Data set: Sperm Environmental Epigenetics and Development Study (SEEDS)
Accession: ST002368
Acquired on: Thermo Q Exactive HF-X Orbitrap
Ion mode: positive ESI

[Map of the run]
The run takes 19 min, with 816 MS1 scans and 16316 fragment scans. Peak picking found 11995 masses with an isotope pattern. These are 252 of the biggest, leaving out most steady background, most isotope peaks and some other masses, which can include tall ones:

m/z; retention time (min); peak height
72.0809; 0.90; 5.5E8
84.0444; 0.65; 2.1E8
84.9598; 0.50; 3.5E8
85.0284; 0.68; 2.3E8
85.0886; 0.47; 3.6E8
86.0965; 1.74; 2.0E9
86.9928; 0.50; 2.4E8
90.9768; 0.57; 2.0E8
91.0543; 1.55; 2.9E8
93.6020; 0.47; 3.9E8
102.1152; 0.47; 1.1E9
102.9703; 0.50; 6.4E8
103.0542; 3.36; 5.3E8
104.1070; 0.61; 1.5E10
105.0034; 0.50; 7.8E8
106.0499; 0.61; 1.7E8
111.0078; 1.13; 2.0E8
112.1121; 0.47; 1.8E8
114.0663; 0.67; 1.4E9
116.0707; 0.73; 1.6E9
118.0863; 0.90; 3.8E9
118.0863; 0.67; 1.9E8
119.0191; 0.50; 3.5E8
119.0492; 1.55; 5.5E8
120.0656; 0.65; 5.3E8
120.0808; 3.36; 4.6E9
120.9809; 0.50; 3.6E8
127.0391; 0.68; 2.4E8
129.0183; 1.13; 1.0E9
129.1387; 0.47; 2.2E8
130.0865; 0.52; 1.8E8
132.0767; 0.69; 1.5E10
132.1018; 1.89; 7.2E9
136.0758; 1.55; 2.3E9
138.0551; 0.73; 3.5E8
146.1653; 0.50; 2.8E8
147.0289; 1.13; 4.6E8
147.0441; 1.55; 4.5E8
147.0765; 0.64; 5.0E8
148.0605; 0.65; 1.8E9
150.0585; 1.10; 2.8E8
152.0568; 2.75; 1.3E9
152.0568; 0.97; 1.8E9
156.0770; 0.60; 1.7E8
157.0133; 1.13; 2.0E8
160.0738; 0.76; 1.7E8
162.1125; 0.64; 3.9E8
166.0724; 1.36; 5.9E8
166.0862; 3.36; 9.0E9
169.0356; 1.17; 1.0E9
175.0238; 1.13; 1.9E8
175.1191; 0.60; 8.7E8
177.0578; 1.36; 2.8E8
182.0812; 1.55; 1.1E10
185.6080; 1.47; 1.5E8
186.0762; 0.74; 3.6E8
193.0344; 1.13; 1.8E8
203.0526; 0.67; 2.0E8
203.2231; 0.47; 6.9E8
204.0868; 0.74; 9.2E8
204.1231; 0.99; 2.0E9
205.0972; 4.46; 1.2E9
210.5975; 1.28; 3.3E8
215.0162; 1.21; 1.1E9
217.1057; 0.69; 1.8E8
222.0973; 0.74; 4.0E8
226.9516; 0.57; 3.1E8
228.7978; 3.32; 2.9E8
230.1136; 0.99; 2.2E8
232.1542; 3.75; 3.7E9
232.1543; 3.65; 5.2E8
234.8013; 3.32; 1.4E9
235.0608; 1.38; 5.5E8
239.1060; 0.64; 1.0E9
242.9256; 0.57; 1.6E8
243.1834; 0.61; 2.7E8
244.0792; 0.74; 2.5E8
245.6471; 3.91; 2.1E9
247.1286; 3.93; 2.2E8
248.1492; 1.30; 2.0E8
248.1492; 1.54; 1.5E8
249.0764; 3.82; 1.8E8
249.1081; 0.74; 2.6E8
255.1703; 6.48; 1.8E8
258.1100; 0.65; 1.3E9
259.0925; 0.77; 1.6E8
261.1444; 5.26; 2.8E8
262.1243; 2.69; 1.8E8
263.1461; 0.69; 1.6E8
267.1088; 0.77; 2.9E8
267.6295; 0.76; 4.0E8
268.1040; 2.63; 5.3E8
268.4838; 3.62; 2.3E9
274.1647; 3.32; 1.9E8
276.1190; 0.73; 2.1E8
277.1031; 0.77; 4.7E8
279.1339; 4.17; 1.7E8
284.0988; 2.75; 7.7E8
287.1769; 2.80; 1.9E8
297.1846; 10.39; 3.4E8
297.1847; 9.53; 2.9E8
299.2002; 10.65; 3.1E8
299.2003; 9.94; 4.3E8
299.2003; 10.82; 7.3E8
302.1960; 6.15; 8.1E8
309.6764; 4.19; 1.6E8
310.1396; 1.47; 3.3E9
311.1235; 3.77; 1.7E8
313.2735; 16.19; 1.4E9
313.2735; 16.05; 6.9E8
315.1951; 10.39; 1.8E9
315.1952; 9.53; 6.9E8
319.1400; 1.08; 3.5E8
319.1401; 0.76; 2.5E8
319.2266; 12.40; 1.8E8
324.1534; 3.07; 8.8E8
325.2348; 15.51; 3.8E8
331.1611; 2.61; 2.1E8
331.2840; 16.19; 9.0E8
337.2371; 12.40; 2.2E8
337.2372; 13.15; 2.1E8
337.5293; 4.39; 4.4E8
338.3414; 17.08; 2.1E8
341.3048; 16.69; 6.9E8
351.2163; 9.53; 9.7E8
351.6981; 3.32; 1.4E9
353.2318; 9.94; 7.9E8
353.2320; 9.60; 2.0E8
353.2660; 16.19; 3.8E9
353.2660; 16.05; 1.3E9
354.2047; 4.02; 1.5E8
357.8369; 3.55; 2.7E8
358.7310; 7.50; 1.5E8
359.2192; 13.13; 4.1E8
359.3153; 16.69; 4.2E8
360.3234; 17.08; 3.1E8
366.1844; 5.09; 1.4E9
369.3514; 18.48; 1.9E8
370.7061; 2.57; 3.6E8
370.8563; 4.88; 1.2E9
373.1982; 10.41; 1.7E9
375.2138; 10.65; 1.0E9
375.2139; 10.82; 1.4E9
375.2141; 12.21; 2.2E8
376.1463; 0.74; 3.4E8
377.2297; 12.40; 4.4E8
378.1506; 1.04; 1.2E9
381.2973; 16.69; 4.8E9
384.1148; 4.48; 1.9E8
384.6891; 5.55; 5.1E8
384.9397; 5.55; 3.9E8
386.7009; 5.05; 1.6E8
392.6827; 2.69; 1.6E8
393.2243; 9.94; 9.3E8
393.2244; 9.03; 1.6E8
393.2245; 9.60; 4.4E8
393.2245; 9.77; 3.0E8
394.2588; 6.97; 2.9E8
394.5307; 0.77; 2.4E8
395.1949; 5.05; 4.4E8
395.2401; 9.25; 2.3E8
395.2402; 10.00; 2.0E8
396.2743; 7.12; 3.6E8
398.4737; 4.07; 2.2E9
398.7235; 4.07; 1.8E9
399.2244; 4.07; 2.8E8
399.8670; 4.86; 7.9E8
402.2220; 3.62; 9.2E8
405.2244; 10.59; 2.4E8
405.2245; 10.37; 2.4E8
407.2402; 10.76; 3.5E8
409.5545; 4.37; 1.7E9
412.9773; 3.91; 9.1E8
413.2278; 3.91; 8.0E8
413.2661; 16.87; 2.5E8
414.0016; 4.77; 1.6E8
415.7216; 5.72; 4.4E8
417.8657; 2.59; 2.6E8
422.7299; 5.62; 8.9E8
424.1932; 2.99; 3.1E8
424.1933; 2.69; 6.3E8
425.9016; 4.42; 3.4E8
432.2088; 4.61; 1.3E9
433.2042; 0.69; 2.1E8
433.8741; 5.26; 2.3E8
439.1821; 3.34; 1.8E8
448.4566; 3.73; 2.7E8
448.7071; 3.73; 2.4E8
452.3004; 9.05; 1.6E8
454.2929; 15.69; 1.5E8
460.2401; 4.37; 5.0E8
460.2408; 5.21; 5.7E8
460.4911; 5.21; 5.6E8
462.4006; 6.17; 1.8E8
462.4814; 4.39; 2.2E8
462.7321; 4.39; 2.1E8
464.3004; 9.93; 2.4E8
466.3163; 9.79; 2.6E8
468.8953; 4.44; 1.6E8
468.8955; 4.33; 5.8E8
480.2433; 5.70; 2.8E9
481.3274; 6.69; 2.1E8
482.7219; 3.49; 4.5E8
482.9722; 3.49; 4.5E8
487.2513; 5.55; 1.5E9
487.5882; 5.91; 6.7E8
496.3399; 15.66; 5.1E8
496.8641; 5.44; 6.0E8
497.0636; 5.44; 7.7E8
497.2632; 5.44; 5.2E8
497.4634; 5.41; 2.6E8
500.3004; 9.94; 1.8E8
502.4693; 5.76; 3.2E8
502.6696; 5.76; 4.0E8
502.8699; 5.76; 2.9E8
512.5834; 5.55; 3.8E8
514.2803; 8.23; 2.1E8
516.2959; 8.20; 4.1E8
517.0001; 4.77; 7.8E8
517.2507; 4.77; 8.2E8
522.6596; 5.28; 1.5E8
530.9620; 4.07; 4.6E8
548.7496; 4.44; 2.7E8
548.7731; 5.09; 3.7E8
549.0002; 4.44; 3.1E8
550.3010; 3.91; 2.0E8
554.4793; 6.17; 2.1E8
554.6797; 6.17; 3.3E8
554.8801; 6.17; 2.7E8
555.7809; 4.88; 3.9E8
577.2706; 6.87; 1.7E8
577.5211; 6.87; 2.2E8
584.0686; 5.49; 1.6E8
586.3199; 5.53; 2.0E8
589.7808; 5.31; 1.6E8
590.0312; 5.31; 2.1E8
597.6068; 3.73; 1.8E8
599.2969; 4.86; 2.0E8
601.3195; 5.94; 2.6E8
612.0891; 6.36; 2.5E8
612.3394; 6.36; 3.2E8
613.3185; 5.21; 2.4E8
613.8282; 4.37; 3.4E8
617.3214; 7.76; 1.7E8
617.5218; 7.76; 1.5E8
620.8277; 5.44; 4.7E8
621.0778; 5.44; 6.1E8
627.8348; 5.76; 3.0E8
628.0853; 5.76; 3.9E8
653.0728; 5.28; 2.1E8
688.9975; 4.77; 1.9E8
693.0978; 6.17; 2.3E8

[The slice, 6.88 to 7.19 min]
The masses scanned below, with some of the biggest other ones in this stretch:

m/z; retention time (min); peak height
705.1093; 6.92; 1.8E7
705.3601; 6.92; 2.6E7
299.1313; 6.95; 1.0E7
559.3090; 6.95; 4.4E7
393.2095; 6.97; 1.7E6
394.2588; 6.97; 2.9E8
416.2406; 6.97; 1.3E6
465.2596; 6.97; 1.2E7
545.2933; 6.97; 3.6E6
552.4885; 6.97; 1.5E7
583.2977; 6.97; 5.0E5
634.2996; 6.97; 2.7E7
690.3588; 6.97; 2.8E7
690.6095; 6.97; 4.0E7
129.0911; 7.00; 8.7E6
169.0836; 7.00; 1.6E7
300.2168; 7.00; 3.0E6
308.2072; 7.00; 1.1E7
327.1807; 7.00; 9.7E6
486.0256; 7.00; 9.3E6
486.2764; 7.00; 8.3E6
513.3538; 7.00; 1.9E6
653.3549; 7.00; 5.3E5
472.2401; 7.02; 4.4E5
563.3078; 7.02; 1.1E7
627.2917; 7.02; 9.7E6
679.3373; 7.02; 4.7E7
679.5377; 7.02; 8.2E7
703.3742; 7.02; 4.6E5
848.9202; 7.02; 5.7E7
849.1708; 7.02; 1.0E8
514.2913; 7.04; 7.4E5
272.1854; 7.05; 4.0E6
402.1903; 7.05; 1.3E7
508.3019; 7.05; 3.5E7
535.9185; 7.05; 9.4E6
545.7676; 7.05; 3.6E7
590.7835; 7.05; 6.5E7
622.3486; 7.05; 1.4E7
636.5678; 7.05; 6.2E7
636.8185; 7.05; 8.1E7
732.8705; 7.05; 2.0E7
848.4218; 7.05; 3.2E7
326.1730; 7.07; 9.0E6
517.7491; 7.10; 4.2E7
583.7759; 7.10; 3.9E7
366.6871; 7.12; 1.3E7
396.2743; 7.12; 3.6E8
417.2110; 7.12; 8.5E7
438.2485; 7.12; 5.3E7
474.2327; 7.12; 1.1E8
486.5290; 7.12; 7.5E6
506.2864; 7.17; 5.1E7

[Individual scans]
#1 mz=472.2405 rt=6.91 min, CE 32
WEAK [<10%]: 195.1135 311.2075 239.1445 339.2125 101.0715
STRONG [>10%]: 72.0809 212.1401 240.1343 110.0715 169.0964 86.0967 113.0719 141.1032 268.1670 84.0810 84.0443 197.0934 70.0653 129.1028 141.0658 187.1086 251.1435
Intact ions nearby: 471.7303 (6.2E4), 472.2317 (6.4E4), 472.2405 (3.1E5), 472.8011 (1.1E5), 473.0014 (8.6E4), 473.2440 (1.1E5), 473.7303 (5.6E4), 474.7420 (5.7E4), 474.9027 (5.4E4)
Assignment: Best ion formula, uncertain: C20H34N5O8+. The call may need more than this one scan. (p = 0.83).
Assigned peaks: 339.2125: C14H31N2O7+; 268.1670: C15H24O4+•; 240.1343: C11H18N3O3+; 212.1401: C10H18N3O2+; 195.1135: C10H15N2O2+; 187.1086: C8H15N2O3+; 169.0964: C8H13N2O2+; 141.1032: C7H13N2O+; 141.0658: C6H9N2O2+; 129.1028: C6H13N2O+; 113.0719: C5H9N2O+; 110.0715: C5H8N3+; 101.0715: C4H9N2O+; 86.0967: C5H12N+; 84.0810: C5H10N+; 84.0443: C4H6NO+; 72.0809: C4H10N+; 70.0653: C4H8N+

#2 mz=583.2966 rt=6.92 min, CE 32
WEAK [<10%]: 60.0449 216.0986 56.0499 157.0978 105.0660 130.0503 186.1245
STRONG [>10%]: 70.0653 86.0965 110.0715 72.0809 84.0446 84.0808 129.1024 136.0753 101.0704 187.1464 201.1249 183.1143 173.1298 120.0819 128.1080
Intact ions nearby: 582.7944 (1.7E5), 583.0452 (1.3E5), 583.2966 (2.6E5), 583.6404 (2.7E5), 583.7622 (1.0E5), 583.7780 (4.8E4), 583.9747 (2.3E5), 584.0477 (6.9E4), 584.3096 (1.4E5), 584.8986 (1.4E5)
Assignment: By mass alone: 157.0978 C7H13N2O2+, 130.0503 C5H8NO3+, 129.1024 C6H13N2O+, 110.0715 C5H8N3+, 105.0660 C3H9N2O2+, 101.0704 C4H9N2O+, 86.0965 C5H12N+, 84.0808 C5H10N+, 84.0446 C4H6NO+, 72.0809 C4H10N+, 70.0653 C4H8N+, 60.0449 C2H6NO+, 56.0499 C3H6N+. Commonly read as 110.0715 (histidine immonium), 86.0965 (leucine or isoleucine immonium), 84.0808 (lysine or pipecolate immonium), though other structures fit. No formula scored well. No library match. The spectrum may be mixed.

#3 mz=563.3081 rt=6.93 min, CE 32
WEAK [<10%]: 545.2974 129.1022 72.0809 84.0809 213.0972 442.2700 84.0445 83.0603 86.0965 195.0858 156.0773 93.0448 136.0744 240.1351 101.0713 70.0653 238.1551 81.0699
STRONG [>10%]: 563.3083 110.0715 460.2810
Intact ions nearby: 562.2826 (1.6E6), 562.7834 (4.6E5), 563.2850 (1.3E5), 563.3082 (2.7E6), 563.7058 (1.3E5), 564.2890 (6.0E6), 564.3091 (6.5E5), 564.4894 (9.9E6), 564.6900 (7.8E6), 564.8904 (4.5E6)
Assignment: Neutral losses: H2O to 545.2974. Ranked ion formulas (unconfirmed): C28H43N4O8+ 0.54. If right, neutral C28H42N4O8, [M+H]+. If C28H43N4O8+: peaks explained: 545.2974 C28H41N4O7+, 460.2810 C25H38N3O5+, 442.2700 C25H36N3O4+, 213.0972 C7H17O7+, 195.0858 C7H15O6+, 156.0773 C6H10N3O2+, 129.1022 C6H13N2O+, 110.0715 C5H8N3+, 86.0965 C5H12N+, 84.0809 C5H10N+, 84.0445 C4H6NO+, 83.0603 C4H7N2+, 72.0809 C4H10N+. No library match.

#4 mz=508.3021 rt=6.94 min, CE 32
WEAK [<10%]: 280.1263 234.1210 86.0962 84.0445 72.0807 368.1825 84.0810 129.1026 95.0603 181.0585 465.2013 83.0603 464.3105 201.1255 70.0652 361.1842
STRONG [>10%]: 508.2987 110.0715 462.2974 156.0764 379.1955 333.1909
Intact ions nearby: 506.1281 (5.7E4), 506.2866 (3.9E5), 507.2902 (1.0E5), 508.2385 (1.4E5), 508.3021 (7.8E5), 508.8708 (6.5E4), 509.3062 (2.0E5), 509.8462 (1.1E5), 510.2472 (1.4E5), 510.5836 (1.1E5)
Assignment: Neutral losses: CH2O2 to 462.2974. Ranked ion formulas (unconfirmed): C26H42N3O7+ 0.67. If right, neutral C26H41N3O7, [M+H]+. If C26H42N3O7+: fragment formulas: 462.2974 C25H40N3O5+, 368.1825 C17H26N3O6+, 333.1909 C16H29O7+, 156.0764 C6H10N3O2+, 129.1026 C6H13N2O+, 110.0715 C5H8N3+, 95.0603 C5H7N2+, 86.0962 C5H12N+, 84.0810 C5H10N+, 84.0445 C4H6NO+, 83.0603 C4H7N2+, 72.0807 C4H10N+, 70.0652 C4H8N+. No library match.

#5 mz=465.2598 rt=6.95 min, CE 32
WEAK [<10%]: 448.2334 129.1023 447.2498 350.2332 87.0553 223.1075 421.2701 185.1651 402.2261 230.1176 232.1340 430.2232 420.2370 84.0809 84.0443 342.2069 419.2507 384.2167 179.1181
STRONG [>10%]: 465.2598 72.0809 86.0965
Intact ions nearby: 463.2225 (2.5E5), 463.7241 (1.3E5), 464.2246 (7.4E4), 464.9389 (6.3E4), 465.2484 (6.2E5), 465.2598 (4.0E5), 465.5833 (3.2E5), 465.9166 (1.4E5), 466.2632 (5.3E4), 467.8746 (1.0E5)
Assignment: The ion is C24H37N2O7+. (p = 0.99).
Assigned peaks: 465.2598: C24H37N2O7+ precursor; 448.2334: C24H34NO7+; 447.2498: C24H35N2O6+; 430.2232: C24H32NO6+; 421.2701: C23H37N2O5+; 420.2370: C23H34NO6+; 384.2167: C23H30NO4+; 350.2332: C20H32NO4+; 342.2069: C21H28NO3+; 232.1340: C14H18NO2+; 230.1176: C14H16NO2+; 223.1075: C11H15N2O3+; 185.1651: C10H21N2O+; 179.1181: C10H15N2O+; 129.1023: C6H13N2O+; 87.0553: C3H7N2O+; 86.0965: C5H12N+; 84.0809: C5H10N+; 84.0443: C4H6NO+; 72.0809: C4H10N+

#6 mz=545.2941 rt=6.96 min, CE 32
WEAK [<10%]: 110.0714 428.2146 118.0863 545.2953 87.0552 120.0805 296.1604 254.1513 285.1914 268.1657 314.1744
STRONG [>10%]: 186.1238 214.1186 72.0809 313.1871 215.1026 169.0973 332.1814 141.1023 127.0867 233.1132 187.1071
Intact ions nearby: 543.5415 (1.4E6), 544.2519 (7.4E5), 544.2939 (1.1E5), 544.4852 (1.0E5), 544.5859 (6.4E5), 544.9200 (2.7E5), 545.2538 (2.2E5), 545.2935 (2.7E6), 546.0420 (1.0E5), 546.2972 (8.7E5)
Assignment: Likely formula C23H40N6O9 ([M+H]+, ion C23H41N6O9+). (p = 0.98).
Candidates for C23H40N6O9 [M+H]+, with the chance of each: CC(C)C(NC(=O)C(CC(=O)O)NC(=O)C(NC(=O)C(NC(=O)C(N)CC(N)=O)C(C)C)C(C)C)C(=O)O (in silico), p=0.21; none of these, p=0.79
Assigned peaks: 545.2953: C23H41N6O9+ precursor; 428.2146: C18H30N5O7+; 332.1814: C14H26N3O6+; 233.1132: C9H17N2O5+; 215.1026: C9H15N2O4+; 214.1186: C9H16N3O3+; 187.1071: C8H15N2O3+; 186.1238: C8H16N3O2+; 169.0973: C8H13N2O2+; 141.1023: C7H13N2O+; 127.0867: C6H11N2O+; 118.0863: C5H12NO2+; 110.0714: C5H8N3+; 72.0809: C4H10N+

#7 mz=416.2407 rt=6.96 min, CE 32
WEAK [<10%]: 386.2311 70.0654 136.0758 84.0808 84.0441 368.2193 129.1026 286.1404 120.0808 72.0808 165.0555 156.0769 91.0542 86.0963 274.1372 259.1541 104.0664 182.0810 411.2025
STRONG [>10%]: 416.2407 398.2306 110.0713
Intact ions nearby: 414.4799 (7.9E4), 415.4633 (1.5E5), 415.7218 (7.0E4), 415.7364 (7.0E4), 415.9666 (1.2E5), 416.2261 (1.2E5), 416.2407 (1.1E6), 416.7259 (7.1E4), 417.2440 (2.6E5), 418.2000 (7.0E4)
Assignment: The ion is C22H35NNaO5+. Another ion of the same compound would help confirm this. (p = 0.96).
Assigned peaks: 416.2407: C22H35NNaO5+ precursor; 398.2306: C22H33NNaO4+; 386.2311: C21H33NNaO4+; 368.2193: C21H31NNaO3+; 259.1541: C13H23O5+; 182.0810: C9H12NO3+; 165.0555: C9H9O3+; 136.0758: C8H10NO+; 120.0808: C8H10N+; 91.0542: C7H7+; 86.0963: C5H12N+; 84.0808: C5H10N+; 84.0441: C4H6NO+; 72.0808: C4H10N+; 70.0654: C4H8N+

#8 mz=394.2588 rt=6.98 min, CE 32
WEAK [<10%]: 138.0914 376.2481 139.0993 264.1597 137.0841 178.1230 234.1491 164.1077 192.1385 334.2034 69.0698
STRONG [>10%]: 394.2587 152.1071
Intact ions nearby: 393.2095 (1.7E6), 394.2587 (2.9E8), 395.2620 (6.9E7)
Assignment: The ion is C22H36NO5+. (p = 0.99).
Assigned peaks: 394.2587: C22H36NO5+ precursor; 376.2481: C22H34NO4+; 264.1597: C15H22NO3+; 234.1491: C14H20NO2+; 178.1230: C11H16NO+; 164.1077: C10H14NO+; 152.1071: C9H14NO+; 138.0914: C8H12NO+

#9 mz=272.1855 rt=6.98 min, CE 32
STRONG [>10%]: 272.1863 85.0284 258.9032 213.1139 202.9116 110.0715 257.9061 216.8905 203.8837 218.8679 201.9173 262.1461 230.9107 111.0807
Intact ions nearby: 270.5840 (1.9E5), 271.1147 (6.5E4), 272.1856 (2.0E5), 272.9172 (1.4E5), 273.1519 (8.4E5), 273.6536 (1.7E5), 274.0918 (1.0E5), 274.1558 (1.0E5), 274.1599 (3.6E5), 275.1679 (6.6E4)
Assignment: The ion is C14H26NO4+. This scan alone may not settle the call.

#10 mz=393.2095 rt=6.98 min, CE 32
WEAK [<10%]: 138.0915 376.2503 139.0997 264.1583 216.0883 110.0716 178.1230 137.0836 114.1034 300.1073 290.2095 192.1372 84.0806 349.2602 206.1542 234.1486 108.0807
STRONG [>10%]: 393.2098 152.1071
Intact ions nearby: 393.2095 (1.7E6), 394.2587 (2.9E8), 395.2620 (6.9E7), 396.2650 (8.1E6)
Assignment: The ion is C16H34NaO9+. Another ion of the same compound would help confirm this.

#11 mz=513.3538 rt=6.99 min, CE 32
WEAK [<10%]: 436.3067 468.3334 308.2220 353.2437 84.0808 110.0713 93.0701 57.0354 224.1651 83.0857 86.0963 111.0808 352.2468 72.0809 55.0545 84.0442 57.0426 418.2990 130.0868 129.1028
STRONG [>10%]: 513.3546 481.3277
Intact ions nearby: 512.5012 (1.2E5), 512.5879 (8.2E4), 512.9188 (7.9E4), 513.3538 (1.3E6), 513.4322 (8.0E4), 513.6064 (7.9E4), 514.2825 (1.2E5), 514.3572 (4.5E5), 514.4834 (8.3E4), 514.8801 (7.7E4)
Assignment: Neutral losses: CH4O to 481.3277, CH3NO to 468.3334. Ranked ion formulas (unconfirmed): C27H49N2O7+ 0.60. If C27H49N2O7+: fragment formulas: 481.3277 C26H45N2O6+, 468.3334 C26H46NO6+, 436.3067 C25H42NO5+, 353.2437 C19H33N2O4+, 308.2220 C18H30NO3+, 224.1651 C13H22NO2+, 130.0868 C6H12NO2+, 129.1028 C6H13N2O+, 111.0808 C7H11O+, 93.0701 C7H9+, 86.0963 C5H12N+, 84.0808 C5H10N+, 84.0442 C4H6NO+, 83.0857 C6H11+, 72.0809 C4H10N+, 55.0545 C4H7+. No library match.

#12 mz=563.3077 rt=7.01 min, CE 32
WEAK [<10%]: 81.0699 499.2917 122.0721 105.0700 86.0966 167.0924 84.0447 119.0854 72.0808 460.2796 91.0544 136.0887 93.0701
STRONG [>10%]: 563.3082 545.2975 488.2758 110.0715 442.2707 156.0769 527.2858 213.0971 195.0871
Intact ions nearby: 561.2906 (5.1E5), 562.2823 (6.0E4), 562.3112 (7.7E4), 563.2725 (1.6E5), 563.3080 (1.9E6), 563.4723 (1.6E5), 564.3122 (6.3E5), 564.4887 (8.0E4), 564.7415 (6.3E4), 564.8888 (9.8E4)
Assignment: Best ion formula, uncertain: C28H43N4O8+. (p = 0.59).
Assigned peaks: 563.3082: C28H43N4O8+ precursor; 545.2975: C28H41N4O7+; 527.2858: C28H39N4O6+; 499.2917: C27H39N4O5+; 488.2758: C26H38N3O6+; 460.2796: C25H38N3O5+; 442.2707: C25H36N3O4+; 213.0971: C7H17O7+; 156.0769: C6H10N3O2+; 122.0721: C6H8N3+; 119.0854: C9H11+; 110.0715: C5H8N3+; 105.0700: C8H9+; 93.0701: C7H9+; 91.0544: C7H7+; 86.0966: C5H12N+; 84.0447: C4H6NO+; 81.0699: C6H9+; 72.0808: C4H10N+

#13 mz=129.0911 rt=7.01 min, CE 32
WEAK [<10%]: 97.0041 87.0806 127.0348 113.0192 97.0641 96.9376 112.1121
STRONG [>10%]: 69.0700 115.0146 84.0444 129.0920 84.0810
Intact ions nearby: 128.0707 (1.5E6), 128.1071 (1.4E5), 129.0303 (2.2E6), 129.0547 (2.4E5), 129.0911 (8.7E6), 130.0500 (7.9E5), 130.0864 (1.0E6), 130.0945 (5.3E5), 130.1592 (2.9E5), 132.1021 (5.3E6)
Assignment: Neutral losses: C2H4O2 to 69.0700. By mass alone: 87.0806 C5H11O+, 84.0810 C5H10N+, 84.0444 C4H6NO+, 69.0700 C5H9+. Commonly read as 84.0444 (glutamate or glutamine fragment), though other structures fit. No formula scored well. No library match.

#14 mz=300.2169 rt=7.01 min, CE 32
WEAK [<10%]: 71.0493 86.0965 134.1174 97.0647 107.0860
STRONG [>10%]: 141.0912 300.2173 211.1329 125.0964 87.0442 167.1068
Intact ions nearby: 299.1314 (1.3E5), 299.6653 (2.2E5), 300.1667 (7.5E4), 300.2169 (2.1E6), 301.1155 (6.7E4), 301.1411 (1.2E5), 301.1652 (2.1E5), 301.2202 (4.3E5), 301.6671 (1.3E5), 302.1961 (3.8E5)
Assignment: The ion is C16H30NO4+. (p = 0.94).
Assigned peaks: 300.2173: C16H30NO4+ precursor; 211.1329: C12H19O3+; 167.1068: C10H15O2+; 141.0912: C8H13O2+; 125.0964: C8H13O+; 87.0442: C4H7O2+; 86.0965: C5H12N+; 71.0493: C4H7O+

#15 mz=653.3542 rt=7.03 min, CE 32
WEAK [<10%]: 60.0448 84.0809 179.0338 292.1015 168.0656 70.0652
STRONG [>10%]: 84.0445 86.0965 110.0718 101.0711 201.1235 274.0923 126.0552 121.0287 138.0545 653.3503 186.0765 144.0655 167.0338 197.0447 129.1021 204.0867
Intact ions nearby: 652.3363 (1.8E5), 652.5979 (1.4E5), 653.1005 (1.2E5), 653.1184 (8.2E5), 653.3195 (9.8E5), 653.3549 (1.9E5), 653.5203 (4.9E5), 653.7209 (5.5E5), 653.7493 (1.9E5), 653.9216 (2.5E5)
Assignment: By mass alone: 168.0656 C8H10NO3+, 144.0655 C6H10NO3+, 129.1021 C6H13N2O+, 126.0552 C6H8NO2+, 110.0718 C5H8N3+, 101.0711 C4H9N2O+, 86.0965 C5H12N+, 84.0809 C5H10N+, 84.0445 C4H6NO+, 70.0652 C4H8N+, 60.0448 C2H6NO+. Commonly read as 110.0718 (histidine immonium), 86.0965 (leucine or isoleucine immonium), 84.0445 (glutamate or glutamine fragment), though other structures fit. Ranked ion formulas (unconfirmed): C35H49N4O8+ 0.11. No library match. The spectrum may be mixed.

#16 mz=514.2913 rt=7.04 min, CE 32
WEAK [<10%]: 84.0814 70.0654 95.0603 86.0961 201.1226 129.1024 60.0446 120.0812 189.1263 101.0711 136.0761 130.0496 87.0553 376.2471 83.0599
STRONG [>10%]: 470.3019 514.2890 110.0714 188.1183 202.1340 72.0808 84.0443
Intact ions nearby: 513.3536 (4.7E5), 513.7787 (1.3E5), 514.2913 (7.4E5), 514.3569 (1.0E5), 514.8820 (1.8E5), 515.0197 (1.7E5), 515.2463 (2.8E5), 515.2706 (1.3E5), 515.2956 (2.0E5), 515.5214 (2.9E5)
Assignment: Best ion formula, uncertain: C28H40N3O6+. (p = 0.76).
Assigned peaks: 514.2890: C28H40N3O6+ precursor; 470.3019: C27H40N3O4+; 202.1340: C12H16N3+; 201.1226: C9H17N2O3+; 188.1183: C11H14N3+; 129.1024: C6H13N2O+; 120.0812: C8H10N+; 110.0714: C5H8N3+; 95.0603: C5H7N2+; 86.0961: C5H12N+; 84.0814: C5H10N+; 84.0443: C4H6NO+; 72.0808: C4H10N+; 70.0654: C4H8N+; 60.0446: C2H6NO+

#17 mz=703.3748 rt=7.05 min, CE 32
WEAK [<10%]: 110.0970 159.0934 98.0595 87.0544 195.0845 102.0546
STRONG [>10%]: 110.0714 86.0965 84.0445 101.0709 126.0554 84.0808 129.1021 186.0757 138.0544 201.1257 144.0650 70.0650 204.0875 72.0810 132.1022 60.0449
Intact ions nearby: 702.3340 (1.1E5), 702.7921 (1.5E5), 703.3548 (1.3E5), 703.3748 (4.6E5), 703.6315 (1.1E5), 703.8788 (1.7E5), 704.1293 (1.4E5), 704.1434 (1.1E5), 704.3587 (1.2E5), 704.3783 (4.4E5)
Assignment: By mass alone: 132.1022 C6H14NO2+, 129.1021 C6H13N2O+, 126.0554 C6H8NO2+, 110.0970 C7H12N+, 110.0714 C5H8N3+, 102.0546 C4H8NO2+, 101.0709 C4H9N2O+, 86.0965 C5H12N+, 84.0808 C5H10N+, 84.0445 C4H6NO+, 72.0810 C4H10N+, 70.0650 C4H8N+, 60.0449 C2H6NO+. Commonly read as 110.0714 (histidine immonium), 86.0965 (leucine or isoleucine immonium), 84.0808 (lysine or pipecolate immonium), though other structures fit. No formula scored well. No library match. The spectrum may be mixed.

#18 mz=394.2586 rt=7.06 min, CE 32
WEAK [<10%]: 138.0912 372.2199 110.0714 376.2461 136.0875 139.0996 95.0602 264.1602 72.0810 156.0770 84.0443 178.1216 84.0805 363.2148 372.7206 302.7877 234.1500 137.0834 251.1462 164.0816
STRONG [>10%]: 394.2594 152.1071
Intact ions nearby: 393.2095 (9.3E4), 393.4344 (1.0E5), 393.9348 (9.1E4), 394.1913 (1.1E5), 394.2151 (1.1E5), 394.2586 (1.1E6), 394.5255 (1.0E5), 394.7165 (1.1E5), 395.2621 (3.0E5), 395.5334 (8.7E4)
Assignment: Best ion formula, uncertain: C22H36NO5+. (p = 0.59).
Assigned peaks: 394.2594: C22H36NO5+ precursor; 264.1602: C15H22NO3+; 234.1500: C14H20NO2+; 152.1071: C9H14NO+; 138.0912: C8H12NO+; 136.0875: C9H12O+•; 84.0805: C5H10N+; 84.0443: C4H6NO+; 72.0810: C4H10N+

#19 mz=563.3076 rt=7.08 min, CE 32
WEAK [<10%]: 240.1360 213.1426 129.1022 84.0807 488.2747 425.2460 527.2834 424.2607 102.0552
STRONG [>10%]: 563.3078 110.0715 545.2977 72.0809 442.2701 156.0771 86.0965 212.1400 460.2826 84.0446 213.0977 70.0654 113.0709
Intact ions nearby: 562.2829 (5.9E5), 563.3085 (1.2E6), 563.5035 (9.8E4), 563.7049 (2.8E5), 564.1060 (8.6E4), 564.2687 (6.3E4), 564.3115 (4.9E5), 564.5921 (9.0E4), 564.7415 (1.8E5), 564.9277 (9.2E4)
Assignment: Best ion formula, uncertain: C28H43N4O8+. (p = 0.59).
Assigned peaks: 563.3078: C28H43N4O8+ precursor; 545.2977: C28H41N4O7+; 488.2747: C26H38N3O6+; 442.2701: C25H36N3O4+; 424.2607: C25H34N3O3+; 240.1360: C13H20O4+•; 212.1400: C10H18N3O2+; 156.0771: C6H10N3O2+; 129.1022: C6H13N2O+; 113.0709: C5H9N2O+; 110.0715: C5H8N3+; 102.0552: C4H8NO2+; 86.0965: C5H12N+; 84.0807: C5H10N+; 84.0446: C4H6NO+; 72.0809: C4H10N+; 70.0654: C4H8N+

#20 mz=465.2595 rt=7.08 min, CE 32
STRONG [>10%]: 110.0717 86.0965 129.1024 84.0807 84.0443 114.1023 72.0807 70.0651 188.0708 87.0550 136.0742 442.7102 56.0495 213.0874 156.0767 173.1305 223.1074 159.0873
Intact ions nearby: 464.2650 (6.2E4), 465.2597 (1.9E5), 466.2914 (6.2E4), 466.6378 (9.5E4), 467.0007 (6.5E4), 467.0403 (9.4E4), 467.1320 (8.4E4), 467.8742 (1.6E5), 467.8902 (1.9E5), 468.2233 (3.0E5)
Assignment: By mass alone: 156.0767 C6H10N3O2+, 129.1024 C6H13N2O+, 114.1023 C5H12N3+, 110.0717 C5H8N3+, 87.0550 C3H7N2O+, 86.0965 C5H12N+, 84.0807 C5H10N+, 84.0443 C4H6NO+, 72.0807 C4H10N+, 70.0651 C4H8N+, 56.0495 C3H6N+. Commonly read as 110.0717 (histidine immonium), 86.0965 (leucine or isoleucine immonium), 84.0807 (lysine or pipecolate immonium), though other structures fit. No formula scored well. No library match.

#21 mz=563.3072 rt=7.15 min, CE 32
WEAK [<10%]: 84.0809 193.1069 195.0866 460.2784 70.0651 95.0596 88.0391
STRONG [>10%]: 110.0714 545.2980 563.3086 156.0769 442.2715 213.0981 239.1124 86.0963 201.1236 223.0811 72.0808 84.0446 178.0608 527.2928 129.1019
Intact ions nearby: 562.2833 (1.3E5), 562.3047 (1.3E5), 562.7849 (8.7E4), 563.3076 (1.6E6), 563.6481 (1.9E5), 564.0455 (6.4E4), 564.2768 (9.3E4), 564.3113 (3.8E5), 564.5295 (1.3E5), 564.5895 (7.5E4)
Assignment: Best ion formula, uncertain: C28H43N4O8+. (p = 0.59).
Assigned peaks: 563.3086: C28H43N4O8+ precursor; 545.2980: C28H41N4O7+; 442.2715: C25H36N3O4+; 239.1124: C9H19O7+; 223.0811: C8H15O7+; 213.0981: C8H13N4O3+; 201.1236: C9H17N2O3+; 195.0866: C7H15O6+; 193.1069: C8H17O5+; 178.0608: C8H8N3O2+; 156.0769: C6H10N3O2+; 129.1019: C6H13N2O+; 110.0714: C5H8N3+; 95.0596: C5H7N2+; 88.0391: C3H6NO2+; 86.0963: C5H12N+; 84.0809: C5H10N+; 84.0446: C4H6NO+; 72.0808: C4H10N+; 70.0651: C4H8N+

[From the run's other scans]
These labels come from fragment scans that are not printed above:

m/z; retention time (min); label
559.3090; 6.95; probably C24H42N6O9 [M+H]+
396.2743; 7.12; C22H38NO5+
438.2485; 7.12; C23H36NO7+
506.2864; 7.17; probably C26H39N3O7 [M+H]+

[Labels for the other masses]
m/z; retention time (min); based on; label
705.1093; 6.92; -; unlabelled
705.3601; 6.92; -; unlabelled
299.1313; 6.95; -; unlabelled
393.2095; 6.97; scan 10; probably C16H34NaO9+
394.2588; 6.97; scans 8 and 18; C22H36NO5+
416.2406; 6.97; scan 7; probably C22H35NNaO5+
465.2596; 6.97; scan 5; C24H37N2O7+
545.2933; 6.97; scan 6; probably C23H40N6O9 [M+H]+
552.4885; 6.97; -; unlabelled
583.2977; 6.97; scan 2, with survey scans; probably an isotope peak of 582.7943
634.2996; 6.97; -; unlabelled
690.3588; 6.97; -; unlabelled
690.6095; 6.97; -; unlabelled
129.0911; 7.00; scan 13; unlabelled
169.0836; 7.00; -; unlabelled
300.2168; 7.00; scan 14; C16H30NO4+
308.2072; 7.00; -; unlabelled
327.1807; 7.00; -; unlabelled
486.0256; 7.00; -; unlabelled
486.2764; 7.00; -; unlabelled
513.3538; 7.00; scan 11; unlabelled
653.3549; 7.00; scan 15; unlabelled
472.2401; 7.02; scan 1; tentatively C20H34N5O8+
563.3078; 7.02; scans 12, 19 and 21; tentatively C28H43N4O8+
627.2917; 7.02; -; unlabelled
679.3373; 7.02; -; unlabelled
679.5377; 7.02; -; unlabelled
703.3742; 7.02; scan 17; unlabelled
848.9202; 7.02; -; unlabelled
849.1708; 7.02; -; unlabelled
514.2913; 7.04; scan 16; tentatively C28H40N3O6+
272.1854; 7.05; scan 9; probably C14H26NO4+
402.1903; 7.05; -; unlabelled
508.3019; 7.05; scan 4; unlabelled
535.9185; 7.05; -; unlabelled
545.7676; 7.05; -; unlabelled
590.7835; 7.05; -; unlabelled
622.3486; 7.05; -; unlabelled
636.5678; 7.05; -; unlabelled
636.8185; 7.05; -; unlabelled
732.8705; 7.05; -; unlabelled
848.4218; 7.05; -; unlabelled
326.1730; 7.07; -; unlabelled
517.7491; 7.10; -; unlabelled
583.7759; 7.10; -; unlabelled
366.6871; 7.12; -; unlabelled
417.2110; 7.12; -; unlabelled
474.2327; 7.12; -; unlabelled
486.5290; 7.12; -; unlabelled